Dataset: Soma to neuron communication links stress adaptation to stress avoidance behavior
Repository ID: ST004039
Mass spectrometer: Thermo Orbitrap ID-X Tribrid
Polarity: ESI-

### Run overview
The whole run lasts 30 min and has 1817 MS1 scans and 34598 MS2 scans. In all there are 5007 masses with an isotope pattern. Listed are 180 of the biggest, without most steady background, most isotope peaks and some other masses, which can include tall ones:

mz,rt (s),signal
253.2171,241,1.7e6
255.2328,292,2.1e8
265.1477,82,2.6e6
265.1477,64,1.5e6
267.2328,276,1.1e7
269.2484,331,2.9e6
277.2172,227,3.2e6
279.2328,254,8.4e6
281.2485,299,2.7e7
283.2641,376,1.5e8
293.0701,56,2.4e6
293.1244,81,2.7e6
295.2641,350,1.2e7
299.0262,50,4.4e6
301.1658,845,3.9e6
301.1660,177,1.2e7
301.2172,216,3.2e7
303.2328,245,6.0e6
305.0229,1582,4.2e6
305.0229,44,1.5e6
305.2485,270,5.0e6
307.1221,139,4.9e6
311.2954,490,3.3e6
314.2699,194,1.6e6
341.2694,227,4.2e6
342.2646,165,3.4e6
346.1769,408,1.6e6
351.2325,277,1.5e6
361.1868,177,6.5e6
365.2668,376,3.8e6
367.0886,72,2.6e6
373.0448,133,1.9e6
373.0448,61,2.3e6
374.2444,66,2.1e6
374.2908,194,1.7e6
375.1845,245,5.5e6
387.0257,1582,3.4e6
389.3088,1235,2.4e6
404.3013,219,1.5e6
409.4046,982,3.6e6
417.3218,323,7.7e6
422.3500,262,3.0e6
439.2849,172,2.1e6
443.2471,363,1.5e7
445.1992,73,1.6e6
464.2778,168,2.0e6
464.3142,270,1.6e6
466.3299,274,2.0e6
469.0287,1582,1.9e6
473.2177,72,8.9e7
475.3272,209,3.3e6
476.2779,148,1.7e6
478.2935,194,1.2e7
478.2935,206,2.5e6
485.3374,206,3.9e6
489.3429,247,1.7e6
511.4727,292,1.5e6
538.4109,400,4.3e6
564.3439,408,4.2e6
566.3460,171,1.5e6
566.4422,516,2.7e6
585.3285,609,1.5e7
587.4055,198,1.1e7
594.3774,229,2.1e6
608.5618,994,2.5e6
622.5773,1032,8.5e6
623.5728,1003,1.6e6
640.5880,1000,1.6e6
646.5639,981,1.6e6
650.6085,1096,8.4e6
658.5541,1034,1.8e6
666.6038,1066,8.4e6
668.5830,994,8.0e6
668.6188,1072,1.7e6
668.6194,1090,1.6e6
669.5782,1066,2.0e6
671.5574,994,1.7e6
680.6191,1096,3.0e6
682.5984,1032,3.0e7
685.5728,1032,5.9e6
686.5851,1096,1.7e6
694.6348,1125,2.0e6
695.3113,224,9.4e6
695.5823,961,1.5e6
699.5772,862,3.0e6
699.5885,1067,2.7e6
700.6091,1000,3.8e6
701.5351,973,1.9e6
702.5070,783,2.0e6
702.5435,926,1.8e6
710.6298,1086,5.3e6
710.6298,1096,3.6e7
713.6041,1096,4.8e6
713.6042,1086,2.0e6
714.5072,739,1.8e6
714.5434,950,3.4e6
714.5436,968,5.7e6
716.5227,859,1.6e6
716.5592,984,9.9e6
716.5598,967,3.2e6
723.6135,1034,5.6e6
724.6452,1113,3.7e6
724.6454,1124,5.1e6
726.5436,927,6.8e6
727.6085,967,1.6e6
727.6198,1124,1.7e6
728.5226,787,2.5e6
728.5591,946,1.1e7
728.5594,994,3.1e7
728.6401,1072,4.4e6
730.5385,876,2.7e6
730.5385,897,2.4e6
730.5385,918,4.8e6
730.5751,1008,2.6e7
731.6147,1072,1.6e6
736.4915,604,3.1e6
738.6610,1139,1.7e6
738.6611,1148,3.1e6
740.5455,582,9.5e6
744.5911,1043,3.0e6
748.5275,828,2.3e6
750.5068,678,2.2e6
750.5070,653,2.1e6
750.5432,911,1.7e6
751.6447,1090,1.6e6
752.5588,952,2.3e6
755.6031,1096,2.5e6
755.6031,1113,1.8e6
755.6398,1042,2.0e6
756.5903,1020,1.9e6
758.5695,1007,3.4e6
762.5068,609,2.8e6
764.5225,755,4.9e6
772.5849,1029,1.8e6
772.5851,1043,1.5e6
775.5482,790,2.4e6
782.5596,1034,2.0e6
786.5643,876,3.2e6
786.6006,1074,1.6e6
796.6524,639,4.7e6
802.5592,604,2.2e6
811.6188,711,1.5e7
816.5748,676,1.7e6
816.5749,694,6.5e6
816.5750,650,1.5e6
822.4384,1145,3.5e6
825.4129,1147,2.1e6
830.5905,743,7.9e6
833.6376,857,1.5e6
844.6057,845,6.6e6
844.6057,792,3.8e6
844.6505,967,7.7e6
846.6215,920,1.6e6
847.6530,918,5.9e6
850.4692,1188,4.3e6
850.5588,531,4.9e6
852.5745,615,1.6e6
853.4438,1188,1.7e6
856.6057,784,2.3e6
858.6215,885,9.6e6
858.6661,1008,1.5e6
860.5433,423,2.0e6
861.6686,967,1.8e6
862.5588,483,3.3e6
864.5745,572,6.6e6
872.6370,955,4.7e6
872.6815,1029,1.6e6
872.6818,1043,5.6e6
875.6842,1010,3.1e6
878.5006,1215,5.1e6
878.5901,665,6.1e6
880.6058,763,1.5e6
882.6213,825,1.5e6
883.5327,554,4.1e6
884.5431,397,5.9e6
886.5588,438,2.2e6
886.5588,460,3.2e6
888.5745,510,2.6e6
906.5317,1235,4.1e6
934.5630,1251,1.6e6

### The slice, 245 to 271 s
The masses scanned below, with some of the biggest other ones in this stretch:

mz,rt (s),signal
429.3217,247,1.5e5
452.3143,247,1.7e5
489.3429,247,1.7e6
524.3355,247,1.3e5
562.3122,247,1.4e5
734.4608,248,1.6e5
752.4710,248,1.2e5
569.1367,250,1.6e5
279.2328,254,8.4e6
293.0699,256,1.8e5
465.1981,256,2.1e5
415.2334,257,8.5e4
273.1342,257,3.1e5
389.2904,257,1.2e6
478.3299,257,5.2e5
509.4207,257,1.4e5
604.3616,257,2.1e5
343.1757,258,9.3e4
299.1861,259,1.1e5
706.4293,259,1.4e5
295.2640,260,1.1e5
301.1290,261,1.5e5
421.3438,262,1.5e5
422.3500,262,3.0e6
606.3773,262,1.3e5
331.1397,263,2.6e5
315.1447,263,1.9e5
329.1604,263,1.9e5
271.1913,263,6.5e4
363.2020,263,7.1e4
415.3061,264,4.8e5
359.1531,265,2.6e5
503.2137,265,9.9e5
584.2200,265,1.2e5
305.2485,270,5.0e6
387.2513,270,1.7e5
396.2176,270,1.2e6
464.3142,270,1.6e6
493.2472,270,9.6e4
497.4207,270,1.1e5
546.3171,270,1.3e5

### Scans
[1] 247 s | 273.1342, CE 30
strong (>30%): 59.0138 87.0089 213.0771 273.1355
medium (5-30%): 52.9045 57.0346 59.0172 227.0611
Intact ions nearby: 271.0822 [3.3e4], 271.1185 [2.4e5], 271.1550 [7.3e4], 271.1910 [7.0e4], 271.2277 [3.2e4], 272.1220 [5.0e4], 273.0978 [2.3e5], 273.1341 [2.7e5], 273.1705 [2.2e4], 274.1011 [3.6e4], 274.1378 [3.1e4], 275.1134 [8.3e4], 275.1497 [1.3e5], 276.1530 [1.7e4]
Composition C13H21O6-; not identified further.
Assigned peaks:
57.0346: C3H5O-
59.0138: C2H3O2-
87.0089: C3H3O3-
213.0771: C10H13O5- (C3H8O lost)
273.1355: C13H21O6- (precursor)

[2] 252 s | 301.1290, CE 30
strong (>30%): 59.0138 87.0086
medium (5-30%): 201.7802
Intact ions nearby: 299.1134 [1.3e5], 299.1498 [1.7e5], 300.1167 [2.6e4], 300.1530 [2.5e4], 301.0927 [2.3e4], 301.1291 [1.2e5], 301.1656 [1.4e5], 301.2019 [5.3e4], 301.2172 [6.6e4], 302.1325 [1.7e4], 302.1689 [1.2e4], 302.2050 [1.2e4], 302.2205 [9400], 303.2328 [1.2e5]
Composition C14H21O7-; not identified further.
Assigned peaks:
59.0138: C2H3O2-
87.0086: C3H3O3-

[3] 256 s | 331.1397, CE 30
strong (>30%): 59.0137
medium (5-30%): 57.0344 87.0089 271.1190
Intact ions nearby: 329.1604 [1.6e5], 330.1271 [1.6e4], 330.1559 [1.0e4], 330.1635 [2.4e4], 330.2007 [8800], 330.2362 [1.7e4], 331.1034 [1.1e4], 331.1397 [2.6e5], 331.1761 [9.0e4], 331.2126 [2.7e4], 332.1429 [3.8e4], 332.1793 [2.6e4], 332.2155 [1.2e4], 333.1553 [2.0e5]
Composition C15H23O8-; not identified further.
Assigned peaks:
57.0344: C3H5O-
59.0137: C2H3O2-
87.0089: C3H3O3-
271.1190: C13H19O6- (C2H4O2 lost)

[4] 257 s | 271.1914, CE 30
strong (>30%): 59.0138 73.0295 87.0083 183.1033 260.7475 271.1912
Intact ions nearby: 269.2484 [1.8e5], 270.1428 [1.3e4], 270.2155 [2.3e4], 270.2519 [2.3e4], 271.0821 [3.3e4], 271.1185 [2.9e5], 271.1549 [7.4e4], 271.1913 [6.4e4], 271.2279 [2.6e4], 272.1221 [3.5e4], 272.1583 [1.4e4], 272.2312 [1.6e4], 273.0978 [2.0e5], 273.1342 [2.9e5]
Composition C15H27O4-; not identified further.
Assigned peaks:
59.0138: C2H3O2-
73.0295: C3H5O2-
87.0083: C3H3O3-
183.1033: C10H15O3- (C5H12O lost)
271.1912: C15H27O4- (precursor)

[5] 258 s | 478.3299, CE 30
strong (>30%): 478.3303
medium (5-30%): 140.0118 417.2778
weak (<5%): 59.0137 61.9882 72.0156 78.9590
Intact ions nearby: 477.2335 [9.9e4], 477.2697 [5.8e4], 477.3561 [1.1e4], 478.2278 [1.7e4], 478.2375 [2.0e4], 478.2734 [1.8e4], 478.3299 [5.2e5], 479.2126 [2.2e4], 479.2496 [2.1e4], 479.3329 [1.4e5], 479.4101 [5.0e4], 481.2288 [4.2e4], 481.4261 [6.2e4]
Composition C24H49NO6P-; not identified further.
Assigned peaks:
59.0137: C2H3O2-
78.9590: O3P-
140.0118: C2H7NO4P-
417.2778: C22H42O5P- (C2H7NO lost)
478.3303: C24H49NO6P- (precursor)

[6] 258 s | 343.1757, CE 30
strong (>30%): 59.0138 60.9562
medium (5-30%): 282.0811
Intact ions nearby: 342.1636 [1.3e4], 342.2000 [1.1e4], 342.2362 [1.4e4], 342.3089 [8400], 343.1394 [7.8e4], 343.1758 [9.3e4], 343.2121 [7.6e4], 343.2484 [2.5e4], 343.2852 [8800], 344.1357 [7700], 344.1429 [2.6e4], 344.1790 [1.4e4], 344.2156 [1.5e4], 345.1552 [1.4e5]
Composition C17H27O7-; not identified further.
Assigned peaks:
59.0138: C2H3O2-

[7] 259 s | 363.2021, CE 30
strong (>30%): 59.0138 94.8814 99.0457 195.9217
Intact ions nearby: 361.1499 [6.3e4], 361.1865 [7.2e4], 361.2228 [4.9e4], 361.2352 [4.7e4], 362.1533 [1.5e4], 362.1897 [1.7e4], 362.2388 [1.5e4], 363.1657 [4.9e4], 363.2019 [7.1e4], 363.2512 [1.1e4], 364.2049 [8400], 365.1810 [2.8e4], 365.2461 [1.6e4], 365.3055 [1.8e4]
Composition C17H31O8-; not identified further.
Assigned peaks:
59.0138: C2H3O2-
99.0457: C5H7O2-

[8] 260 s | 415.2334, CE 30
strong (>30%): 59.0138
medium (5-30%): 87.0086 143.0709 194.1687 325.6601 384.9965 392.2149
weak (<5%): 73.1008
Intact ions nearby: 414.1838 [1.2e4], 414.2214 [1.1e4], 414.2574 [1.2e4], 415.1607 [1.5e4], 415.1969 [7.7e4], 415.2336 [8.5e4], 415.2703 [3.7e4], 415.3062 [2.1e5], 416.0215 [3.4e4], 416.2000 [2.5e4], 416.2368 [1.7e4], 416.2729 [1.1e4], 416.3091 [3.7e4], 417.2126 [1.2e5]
Composition C21H35O8-; not identified further.
Assigned peaks:
59.0138: C2H3O2-
87.0086: C3H3O3-
143.0709: C7H11O3-

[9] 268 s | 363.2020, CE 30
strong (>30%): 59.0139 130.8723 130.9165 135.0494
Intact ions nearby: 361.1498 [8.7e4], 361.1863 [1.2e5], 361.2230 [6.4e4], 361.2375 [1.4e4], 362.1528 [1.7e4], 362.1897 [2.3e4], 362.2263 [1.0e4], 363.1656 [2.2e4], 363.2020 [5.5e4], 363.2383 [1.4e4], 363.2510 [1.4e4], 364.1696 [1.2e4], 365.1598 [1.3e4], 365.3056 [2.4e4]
Ion formula probably C17H31O8-. A better scan would help confirm this. Some main peaks are unassigned, so the spectrum may be mixed.

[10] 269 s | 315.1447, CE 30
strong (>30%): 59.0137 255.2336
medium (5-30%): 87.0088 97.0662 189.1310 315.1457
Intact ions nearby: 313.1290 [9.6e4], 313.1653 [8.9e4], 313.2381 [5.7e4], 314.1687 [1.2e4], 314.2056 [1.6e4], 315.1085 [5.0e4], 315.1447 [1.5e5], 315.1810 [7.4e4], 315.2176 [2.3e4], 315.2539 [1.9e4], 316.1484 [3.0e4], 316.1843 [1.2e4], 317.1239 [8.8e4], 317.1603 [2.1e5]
Ion formula probably C15H23O7-. A better scan would help confirm this. The spectrum may be mixed.
Assigned peaks:
59.0137: C2H3O2-
87.0088: C3H3O3-
97.0662: C6H9O-
315.1457: C15H23O7- (precursor)

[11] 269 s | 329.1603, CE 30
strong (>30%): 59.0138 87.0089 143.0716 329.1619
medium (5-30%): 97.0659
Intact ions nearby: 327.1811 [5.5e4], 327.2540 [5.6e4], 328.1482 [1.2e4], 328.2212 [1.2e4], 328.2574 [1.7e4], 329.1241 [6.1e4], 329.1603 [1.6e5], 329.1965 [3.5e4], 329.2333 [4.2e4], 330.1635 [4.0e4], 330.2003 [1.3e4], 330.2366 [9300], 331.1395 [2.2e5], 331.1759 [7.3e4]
Ion formula probably C16H25O7-. A better scan would help confirm this.
Assigned peaks:
59.0138: C2H3O2-
87.0089: C3H3O3-
97.0659: C6H9O-
143.0716: C7H11O3-
329.1619: C16H25O7- (precursor)

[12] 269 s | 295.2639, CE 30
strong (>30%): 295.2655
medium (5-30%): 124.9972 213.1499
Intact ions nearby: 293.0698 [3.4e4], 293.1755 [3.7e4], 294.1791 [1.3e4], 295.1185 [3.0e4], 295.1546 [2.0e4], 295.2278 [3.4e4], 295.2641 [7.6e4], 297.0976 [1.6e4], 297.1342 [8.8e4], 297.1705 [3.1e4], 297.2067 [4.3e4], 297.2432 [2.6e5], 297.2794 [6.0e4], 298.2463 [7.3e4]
Ion formula probably C19H35O2-. Another ion of the same compound would help confirm this. The spectrum may be mixed.

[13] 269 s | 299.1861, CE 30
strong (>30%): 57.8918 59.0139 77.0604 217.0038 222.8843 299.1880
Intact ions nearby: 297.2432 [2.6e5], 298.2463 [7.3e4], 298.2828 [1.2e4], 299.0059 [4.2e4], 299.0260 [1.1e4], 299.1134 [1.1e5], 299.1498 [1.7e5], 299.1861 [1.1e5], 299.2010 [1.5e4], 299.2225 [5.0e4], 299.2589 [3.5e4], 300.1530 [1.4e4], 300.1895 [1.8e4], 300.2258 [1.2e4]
Ion formula probably C16H27O5-. A better scan would help confirm this. The spectrum may be mixed.

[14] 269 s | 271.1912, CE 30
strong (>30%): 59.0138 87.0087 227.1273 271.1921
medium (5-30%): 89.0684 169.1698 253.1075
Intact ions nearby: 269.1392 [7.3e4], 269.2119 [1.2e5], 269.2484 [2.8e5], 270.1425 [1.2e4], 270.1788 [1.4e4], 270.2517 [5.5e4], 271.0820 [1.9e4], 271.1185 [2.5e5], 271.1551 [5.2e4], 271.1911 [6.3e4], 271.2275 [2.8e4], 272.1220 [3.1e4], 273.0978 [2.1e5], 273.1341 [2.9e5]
Composition C15H27O4-; not identified further. A better scan would help confirm this. The spectrum may be mixed.

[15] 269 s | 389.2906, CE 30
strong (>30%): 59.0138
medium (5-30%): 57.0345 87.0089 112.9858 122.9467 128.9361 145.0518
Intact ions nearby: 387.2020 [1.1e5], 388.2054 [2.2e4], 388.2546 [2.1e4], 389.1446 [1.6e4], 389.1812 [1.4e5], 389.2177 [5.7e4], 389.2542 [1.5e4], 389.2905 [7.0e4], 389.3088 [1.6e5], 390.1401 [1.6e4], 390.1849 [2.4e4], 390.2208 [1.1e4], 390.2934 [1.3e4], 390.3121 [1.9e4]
Ion formula probably C21H41O6-. The spectrum may be mixed.
Assigned peaks:
57.0345: C3H5O-
59.0138: C2H3O2-
87.0089: C3H3O3-

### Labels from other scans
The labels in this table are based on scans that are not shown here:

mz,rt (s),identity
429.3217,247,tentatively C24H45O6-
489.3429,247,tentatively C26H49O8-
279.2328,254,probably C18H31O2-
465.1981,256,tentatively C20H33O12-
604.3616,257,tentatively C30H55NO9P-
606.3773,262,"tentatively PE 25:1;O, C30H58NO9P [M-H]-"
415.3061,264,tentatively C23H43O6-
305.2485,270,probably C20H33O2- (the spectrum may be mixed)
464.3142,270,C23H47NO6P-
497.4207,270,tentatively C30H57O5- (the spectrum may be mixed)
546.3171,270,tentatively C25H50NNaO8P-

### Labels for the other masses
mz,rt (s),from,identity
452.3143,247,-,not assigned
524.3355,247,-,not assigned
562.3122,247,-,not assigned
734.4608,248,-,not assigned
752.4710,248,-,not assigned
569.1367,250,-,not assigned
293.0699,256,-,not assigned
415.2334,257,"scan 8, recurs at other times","C21H35O8- (perhaps background, or a peak's tail)"
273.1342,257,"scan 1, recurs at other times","C13H21O6- (perhaps background, or a peak's tail)"
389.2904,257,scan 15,tentatively C21H41O6- (the spectrum may be mixed)
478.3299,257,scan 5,C24H49NO6P-
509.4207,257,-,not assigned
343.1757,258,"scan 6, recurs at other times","C17H27O7- (perhaps background, or a peak's tail)"
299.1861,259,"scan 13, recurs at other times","tentatively C16H27O5- (the spectrum may be mixed) (perhaps background, or a peak's tail)"
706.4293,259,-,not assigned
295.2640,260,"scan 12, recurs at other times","tentatively C19H35O2- (the spectrum may be mixed) (perhaps background, or a peak's tail)"
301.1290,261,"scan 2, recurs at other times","C14H21O7- (perhaps background, or a peak's tail)"
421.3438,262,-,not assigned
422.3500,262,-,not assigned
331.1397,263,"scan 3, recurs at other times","C15H23O8- (perhaps background, or a peak's tail)"
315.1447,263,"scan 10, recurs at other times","tentatively C15H23O7- (the spectrum may be mixed) (perhaps background, or a peak's tail)"
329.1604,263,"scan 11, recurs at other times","tentatively C16H25O7- (perhaps background, or a peak's tail)"
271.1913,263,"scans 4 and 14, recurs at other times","C15H27O4- (perhaps background, or a peak's tail)"
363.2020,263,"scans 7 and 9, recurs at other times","C17H31O8- (perhaps background, or a peak's tail)"
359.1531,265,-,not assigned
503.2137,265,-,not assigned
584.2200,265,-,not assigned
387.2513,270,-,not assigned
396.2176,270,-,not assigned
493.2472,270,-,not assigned